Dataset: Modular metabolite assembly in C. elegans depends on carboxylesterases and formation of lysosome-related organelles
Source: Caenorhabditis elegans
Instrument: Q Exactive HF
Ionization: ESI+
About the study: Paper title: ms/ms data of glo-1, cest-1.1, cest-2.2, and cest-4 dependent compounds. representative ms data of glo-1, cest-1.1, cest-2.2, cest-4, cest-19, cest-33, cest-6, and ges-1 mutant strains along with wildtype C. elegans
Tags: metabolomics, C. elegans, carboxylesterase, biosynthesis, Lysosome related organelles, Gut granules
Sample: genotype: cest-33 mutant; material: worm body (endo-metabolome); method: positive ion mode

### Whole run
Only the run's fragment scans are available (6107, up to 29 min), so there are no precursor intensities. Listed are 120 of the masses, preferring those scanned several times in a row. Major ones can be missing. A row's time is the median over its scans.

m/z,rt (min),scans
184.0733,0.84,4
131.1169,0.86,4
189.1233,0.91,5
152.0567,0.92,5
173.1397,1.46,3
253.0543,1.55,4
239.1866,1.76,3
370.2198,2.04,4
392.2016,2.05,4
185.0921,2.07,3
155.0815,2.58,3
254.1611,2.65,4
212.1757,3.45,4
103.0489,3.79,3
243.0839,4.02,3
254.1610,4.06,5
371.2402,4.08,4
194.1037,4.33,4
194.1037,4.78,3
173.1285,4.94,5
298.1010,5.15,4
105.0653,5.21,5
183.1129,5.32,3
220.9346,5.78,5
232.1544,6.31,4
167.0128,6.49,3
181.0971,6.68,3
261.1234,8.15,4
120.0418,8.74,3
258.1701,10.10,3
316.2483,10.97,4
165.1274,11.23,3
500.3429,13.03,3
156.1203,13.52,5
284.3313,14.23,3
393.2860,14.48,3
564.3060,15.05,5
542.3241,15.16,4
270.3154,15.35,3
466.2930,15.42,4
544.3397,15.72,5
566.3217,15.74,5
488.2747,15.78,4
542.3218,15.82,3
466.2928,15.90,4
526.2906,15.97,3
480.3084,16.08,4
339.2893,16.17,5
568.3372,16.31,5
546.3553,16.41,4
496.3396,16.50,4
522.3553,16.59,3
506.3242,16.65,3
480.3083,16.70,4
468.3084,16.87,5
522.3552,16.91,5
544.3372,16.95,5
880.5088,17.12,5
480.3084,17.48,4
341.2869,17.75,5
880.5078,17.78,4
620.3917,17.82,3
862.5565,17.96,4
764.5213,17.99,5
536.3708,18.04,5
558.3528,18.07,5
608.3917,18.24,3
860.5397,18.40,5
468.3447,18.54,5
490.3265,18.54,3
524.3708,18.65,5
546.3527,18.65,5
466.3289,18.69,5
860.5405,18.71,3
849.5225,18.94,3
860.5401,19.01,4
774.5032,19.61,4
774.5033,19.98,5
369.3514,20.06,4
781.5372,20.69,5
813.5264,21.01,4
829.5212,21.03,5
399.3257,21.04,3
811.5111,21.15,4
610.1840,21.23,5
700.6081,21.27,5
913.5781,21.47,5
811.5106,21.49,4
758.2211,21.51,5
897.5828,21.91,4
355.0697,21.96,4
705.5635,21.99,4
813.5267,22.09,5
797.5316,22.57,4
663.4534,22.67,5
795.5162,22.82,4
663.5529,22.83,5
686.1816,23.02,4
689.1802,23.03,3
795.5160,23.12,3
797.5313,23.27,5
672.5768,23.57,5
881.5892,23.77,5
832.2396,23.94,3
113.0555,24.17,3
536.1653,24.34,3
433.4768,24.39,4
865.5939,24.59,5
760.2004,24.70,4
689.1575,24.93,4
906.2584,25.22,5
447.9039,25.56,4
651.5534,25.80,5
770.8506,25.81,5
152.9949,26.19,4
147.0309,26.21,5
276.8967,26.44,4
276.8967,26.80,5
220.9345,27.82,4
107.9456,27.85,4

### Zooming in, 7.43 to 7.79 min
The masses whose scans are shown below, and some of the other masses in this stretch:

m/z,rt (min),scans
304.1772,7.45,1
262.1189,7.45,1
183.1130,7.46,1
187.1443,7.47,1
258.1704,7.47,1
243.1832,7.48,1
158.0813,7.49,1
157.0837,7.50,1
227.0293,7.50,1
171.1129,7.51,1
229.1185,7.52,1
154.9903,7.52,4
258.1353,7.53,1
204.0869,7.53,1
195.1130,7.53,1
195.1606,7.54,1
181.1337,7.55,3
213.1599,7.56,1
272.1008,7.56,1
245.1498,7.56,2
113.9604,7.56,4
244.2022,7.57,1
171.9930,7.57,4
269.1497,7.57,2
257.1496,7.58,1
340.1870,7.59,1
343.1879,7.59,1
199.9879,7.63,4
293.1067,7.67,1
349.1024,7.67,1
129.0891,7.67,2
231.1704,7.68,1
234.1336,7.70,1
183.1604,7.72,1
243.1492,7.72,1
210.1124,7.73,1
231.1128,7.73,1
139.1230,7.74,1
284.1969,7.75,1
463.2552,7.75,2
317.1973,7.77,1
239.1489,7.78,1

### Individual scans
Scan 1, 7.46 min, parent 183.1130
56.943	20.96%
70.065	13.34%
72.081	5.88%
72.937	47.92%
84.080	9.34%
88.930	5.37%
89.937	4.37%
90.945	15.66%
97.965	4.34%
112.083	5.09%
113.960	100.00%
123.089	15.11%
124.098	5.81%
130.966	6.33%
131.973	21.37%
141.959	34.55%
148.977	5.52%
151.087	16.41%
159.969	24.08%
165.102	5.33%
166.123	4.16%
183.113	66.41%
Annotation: Likely inorganic or metal-containing ion.

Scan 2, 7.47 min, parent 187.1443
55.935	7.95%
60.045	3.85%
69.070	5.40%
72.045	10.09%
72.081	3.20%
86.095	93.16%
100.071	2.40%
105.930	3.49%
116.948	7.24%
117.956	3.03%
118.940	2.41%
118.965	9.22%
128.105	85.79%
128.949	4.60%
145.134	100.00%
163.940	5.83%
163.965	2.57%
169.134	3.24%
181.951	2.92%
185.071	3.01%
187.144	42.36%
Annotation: Likely N-(5-acetamidopentyl)acetamide, CC(=O)NCCCCCNC(C)=O (C9H18N2O2, [M+H]+). A better scan would help confirm this.
Candidates for C9H18N2O2 [M+H]+, with the chance of each:
  N-(5-acetamidopentyl)acetamide, CC(=O)NCCCCCNC(C)=O, p=86%
  not listed, p=14%
Peak assignments:
  69.070 C5H9+ (C4H10N2O2 lost)
  72.045 C3H6NO+ (C6H13NO lost)
  86.095 C5H12N+ (C4H7NO2 lost)
  145.134 C7H17N2O+ (C2H2O lost)
  187.144 C9H19N2O2+ precursor

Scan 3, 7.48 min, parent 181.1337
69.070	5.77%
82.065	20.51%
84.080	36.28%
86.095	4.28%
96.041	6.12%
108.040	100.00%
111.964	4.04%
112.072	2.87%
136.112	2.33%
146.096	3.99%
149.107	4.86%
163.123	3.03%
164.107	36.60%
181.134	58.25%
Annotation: Tentative composition C10H17N2O+. The call may need more than this one scan.

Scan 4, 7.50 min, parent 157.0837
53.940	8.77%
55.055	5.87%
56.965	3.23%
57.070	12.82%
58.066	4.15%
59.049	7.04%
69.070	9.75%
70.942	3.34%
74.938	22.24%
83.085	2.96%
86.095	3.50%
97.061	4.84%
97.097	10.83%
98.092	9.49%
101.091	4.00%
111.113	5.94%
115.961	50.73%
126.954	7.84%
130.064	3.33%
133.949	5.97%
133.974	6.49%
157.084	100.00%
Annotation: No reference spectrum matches. Formula: undetermined. By mass alone: 83.085 C6H11+.

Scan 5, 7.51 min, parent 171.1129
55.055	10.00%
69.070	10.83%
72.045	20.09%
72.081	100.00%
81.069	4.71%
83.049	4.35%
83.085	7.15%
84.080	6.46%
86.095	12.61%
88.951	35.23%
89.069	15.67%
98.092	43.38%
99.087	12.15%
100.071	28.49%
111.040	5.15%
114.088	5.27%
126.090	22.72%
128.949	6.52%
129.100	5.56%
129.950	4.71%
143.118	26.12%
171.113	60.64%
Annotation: Likely formula C8H14N2O2 ([M+H]+, ion C8H15N2O2+). Class: Carboxylic acids and derivatives. A better scan would help confirm this.
Candidates for C8H14N2O2 [M+H]+, with the chance of each:
  2-methyl-5-propan-2-yl-2,5-dihydropyrazine-3,6-diol, CC1N=C(O)C(C(C)C)N=C1O, p=38%
  3-methyl-6-propylpiperazine-2,5-dione, CCCC1NC(=O)C(C)NC1=O, p=6%
  2-(2-hydroxyethyl)-4-propyl-1,4-dihydroimidazol-5-one, CCCC1N=C(CCO)NC1=O, p=3%
  not listed, p=53%
Peak assignments:
  55.055 C4H7+ (C4H8N2O2 lost)
  69.070 C5H9+ (C3H6N2O2 lost)
  72.045 C3H6NO+ (C5H9NO lost)
  72.081 C4H10N+ (C4H5NO2 lost)
  81.069 C6H9+ (C2H6N2O2 lost)
  83.049 C5H7O+ (C3H8N2O lost)
  83.085 C6H11+ (C2H4N2O2 lost)
  84.080 C5H10N+ (C3H5NO2 lost)
  86.095 C5H12N+ (C3H3NO2 lost)
  143.118 C7H15N2O+ (CO lost)
  171.113 C8H15N2O2+ precursor

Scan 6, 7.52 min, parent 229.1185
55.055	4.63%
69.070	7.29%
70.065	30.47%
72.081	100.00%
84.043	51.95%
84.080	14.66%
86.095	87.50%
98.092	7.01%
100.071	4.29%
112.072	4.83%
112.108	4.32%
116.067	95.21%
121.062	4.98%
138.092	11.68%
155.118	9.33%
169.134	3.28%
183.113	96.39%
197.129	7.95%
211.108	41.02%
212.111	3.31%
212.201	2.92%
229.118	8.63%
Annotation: Likely formula C10H16N2O4 ([M+H]+, ion C10H17N2O4+). A better scan would help confirm this.
Candidates for C10H16N2O4 [M+H]+, with the chance of each:
  3-(3,6-dioxo-5-propan-2-ylpiperazin-2-yl)propanoic acid, CC(C)C1NC(=O)C(CCC(=O)O)NC1=O, p=44%
  Pyroglutamylvaline, CC(C)C(NC(=O)C1CCC(=O)N1)C(=O)O, p=7%
  not listed, p=49%
Peak assignments:
  55.055 C4H7+ (C6H10N2O4 lost)
  69.070 C5H9+ (C5H8N2O4 lost)
  70.065 C4H8N+ (C6H9NO4 lost)
  72.081 C4H10N+ (C6H7NO4 lost)
  84.043 C4H6NO+ (C6H11NO3 lost)
  84.080 C5H10N+ (C5H7NO4 lost)
  86.095 C5H12N+ (C5H5NO4 lost)
  138.092 C8H12NO+ (C2H5NO3 lost)
  155.118 C8H15N2O+ (C2H2O3 lost)
  229.118 C10H17N2O4+ precursor

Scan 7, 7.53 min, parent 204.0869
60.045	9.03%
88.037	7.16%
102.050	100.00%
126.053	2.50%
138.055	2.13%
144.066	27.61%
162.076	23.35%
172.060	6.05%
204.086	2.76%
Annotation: Tentative composition C8H14NO5+. The call may need more than this one scan. Much of the strong signal is not assigned to this ion.

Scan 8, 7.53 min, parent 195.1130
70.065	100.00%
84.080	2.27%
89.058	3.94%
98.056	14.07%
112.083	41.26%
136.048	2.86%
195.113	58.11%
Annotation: Likely formula C10H14N2O2 ([M+H]+, ion C10H15N2O2+). A better scan would help confirm this.
Candidates for C10H14N2O2 [M+H]+, with the chance of each:
  O=C1C2CCCN2C(=O)C2CCCN12, p=46%
  not listed, p=54%
Peak assignments:
  70.065 C4H8N+ (C6H7NO2 lost)
  195.113 C10H15N2O2+ precursor

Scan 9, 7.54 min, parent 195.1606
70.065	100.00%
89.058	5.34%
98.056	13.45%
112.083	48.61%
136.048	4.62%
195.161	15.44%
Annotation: Tentative composition C10H19N4+.
Peak assignments:
  70.065 C4H8N+ (C6H11N3 lost)
  195.161 C10H19N4+ precursor

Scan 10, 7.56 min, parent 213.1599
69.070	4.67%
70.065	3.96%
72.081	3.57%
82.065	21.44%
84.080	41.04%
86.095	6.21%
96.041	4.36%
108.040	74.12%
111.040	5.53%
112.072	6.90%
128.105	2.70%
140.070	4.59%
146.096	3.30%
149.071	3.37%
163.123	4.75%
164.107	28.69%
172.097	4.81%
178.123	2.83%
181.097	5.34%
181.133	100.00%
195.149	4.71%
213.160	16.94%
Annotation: The ion is C11H21N2O2+.
Peak assignments:
  69.070 C5H9+ (C6H12N2O2 lost)
  82.065 C5H8N+ (C6H13NO2 lost)
  84.080 C5H10N+ (C6H11NO2 lost)
  86.095 C5H12N+ (C6H9NO2 lost)
  140.070 C7H10NO2+ (C4H11N lost)
  163.123 C10H15N2+
  164.107 C10H14NO+
  181.133 C10H17N2O+ (CH4O lost)
  195.149 C11H19N2O+ (H2O lost)
  213.160 C11H21N2O2+ precursor

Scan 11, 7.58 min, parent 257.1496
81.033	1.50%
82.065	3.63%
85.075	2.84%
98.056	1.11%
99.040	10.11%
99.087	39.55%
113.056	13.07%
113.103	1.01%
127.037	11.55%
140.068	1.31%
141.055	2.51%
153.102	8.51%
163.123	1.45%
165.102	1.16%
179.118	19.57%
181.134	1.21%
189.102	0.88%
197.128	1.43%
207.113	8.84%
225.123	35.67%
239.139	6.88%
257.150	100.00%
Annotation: The ion is C12H21N2O4+. This ion alone may not settle the call.

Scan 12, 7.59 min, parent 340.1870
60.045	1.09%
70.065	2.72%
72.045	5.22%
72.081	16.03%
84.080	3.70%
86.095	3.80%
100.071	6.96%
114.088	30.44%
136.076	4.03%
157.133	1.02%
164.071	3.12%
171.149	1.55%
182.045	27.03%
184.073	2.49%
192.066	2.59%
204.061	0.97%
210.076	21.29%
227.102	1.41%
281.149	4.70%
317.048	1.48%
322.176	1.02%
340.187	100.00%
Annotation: Tentative composition C16H26N3O5+.
Peak assignments:
  70.065 C4H8N+
  72.045 C3H6NO+
  72.081 C4H10N+
  84.080 C5H10N+
  86.095 C5H12N+
  136.076 C8H10NO+
  164.071 C9H10NO2+ (C7H16N2O3 lost)
  171.149 C9H19N2O+ (C7H7NO4 lost)
  182.045 C8H8NO4+ (C8H18N2O lost)
  210.076 C10H12NO4+ (C6H14N2O lost)
  227.102 C10H15N2O4+ (C6H11NO lost)
  340.187 C16H26N3O5+ precursor

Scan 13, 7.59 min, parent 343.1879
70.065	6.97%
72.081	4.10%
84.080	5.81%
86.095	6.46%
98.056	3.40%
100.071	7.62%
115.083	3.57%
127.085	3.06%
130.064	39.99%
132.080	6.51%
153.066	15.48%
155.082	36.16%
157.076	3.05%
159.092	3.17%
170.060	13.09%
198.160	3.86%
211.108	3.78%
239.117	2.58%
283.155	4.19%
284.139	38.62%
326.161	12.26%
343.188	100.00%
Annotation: Tentatively NC(N)=NCCCC1NC(=O)C(Cc2c[nH]c3ccccc23)NC1=O or a related isomer (C17H22N6O2, [M+H]+).
Peak assignments:
  70.065 C4H8N+
  72.081 C4H10N+
  84.080 C5H10N+
  86.095 C5H12N+
  130.064 C9H8N+
  132.080 C9H10N+
  153.066 C7H9N2O2+ (C10H14N4 lost)
  155.082 C7H11N2O2+ (C10H12N4 lost)
  157.076 C10H9N2+ (C7H14N4O2 lost)
  159.092 C10H11N2+ (C7H12N4O2 lost)
  170.060 C11H8NO+ (C6H15N5O lost)
  239.117 C15H15N2O+ (C2H8N4O lost)
  343.188 C17H23N6O2+ precursor

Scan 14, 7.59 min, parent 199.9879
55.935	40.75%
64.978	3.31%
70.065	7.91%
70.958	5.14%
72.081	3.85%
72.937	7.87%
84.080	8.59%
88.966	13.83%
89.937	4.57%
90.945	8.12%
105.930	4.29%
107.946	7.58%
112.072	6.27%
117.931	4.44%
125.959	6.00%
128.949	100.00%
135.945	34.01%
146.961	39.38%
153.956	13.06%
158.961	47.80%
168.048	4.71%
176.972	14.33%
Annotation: Likely inorganic or metal-containing ion.

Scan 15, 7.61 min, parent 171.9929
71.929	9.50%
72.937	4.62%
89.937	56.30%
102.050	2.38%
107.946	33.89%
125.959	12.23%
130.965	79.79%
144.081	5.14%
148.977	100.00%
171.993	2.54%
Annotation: Likely inorganic or metal-containing ion.

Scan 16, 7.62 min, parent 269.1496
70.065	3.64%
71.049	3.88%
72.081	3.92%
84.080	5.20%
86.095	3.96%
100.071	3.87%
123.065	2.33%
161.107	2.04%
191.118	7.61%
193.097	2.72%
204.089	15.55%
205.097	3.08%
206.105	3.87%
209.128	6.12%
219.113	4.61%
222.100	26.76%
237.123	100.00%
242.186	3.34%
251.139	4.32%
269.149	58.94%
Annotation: Likely formula C13H20N2O4 ([M+H]+, ion C13H21N2O4+).

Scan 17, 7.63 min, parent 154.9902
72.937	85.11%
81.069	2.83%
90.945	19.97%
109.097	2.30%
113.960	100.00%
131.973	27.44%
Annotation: Likely inorganic or metal-containing ion.

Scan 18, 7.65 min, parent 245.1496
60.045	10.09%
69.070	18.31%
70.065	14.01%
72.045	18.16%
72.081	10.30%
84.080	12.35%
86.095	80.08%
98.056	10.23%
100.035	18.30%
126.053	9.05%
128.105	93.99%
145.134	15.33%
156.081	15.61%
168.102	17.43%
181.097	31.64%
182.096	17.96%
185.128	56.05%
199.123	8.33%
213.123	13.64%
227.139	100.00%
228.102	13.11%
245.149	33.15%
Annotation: Likely formula C11H20N2O4 ([M+H]+, ion C11H21N2O4+).
Candidates for C11H20N2O4 [M+H]+, with the chance of each:
  CC(=O)NCCCCCNC(=O)CCC(=O)O (in silico), p=22%
  not listed, p=78%
Peak assignments:
  60.045 C2H6NO+ (C9H15NO3 lost)
  69.070 C5H9+ (C6H12N2O4 lost)
  70.065 C4H8N+ (C7H13NO4 lost)
  72.045 C3H6NO+ (C8H15NO3 lost)
  72.081 C4H10N+ (C7H11NO4 lost)
  84.080 C5H10N+ (C6H11NO4 lost)
  86.095 C5H12N+ (C6H9NO4 lost)
  145.134 C7H17N2O+ (C4H4O3 lost)
  156.081 C11H10N+
  168.102 C9H14NO2+ (C2H7NO2 lost)
  181.097 C9H13N2O2+
  185.128 C9H17N2O2+ (C2H4O2 lost)
  213.123 C10H17N2O3+ (CH4O lost)
  227.139 C11H19N2O3+ (H2O lost)
  245.149 C11H21N2O4+ precursor

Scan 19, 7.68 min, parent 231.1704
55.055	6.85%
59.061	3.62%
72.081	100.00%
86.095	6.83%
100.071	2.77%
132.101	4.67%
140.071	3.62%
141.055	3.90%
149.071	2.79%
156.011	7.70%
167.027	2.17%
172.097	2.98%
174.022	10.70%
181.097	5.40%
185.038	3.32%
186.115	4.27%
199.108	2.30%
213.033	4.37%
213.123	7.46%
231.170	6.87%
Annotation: Tentative composition C11H23N2O3+. This ion alone may not settle the call.
Peak assignments:
  55.055 C4H7+ (C7H16N2O3 lost)
  72.081 C4H10N+ (C7H13NO3 lost)
  86.095 C5H12N+ (C6H11NO3 lost)
  132.101 C6H14NO2+ (C5H9NO lost)
  231.170 C11H23N2O3+ precursor

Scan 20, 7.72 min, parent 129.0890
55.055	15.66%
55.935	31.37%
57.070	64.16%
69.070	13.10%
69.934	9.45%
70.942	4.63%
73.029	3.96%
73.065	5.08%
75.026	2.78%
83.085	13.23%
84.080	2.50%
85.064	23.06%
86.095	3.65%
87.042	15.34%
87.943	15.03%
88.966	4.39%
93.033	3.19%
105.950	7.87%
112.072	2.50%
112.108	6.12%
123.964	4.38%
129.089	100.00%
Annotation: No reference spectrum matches. Formula: undetermined. Mass differences fit C3H6 to 87.042. By mass alone: 83.085 C6H11+, 73.065 C4H9O+.

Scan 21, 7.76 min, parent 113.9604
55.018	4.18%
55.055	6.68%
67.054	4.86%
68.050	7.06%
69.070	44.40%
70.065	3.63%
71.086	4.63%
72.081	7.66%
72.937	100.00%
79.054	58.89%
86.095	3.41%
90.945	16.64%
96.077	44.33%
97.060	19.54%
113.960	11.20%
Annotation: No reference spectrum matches. Formula: undetermined.

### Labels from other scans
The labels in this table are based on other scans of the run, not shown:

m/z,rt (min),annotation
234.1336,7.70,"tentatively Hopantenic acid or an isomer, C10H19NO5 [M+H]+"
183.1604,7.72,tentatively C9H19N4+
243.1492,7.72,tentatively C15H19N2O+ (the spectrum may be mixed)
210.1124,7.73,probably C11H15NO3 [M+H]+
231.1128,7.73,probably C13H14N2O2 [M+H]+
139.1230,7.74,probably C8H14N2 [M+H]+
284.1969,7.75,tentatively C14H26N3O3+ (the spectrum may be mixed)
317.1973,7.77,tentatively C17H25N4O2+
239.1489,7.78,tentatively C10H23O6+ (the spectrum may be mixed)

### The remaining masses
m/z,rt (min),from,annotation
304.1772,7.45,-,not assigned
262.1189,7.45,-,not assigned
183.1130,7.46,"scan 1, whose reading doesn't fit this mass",not assigned
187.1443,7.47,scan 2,"likely N-(5-acetamidopentyl)acetamide, C9H18N2O2 [M+H]+"
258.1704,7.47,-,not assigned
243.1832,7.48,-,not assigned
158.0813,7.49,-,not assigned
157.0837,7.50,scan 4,not assigned
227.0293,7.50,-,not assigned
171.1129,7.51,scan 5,probably C8H14N2O2 [M+H]+
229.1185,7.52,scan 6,probably C10H16N2O4 [M+H]+
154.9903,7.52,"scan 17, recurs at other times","probably an inorganic or metal-containing ion (perhaps background, or a peak's tail)"
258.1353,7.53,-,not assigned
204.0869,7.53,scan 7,tentatively C8H14NO5+ (the spectrum may be mixed)
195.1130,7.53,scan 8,probably C10H14N2O2 [M+H]+
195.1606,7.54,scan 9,tentatively C10H19N4+
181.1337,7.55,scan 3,tentatively C10H17N2O+
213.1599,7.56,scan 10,C11H21N2O2+
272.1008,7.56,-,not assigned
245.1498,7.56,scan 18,probably C11H20N2O4 [M+H]+
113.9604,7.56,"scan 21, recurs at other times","not assigned (perhaps background, or a peak's tail)"
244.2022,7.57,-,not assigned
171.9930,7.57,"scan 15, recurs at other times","probably an inorganic or metal-containing ion (perhaps background, or a peak's tail)"
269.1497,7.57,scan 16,probably C13H20N2O4 [M+H]+
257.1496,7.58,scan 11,probably C12H21N2O4+
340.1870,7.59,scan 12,tentatively C16H26N3O5+
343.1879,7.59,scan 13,"tentatively NC(N)=NCCCC1NC(=O)C(Cc2c[nH]c3ccccc23)NC1=O or an isomer, C17H22N6O2 [M+H]+"
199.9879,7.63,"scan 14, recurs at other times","probably an inorganic or metal-containing ion (perhaps background, or a peak's tail)"
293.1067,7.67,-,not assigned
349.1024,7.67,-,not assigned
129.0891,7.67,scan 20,not assigned
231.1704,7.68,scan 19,tentatively C11H23N2O3+
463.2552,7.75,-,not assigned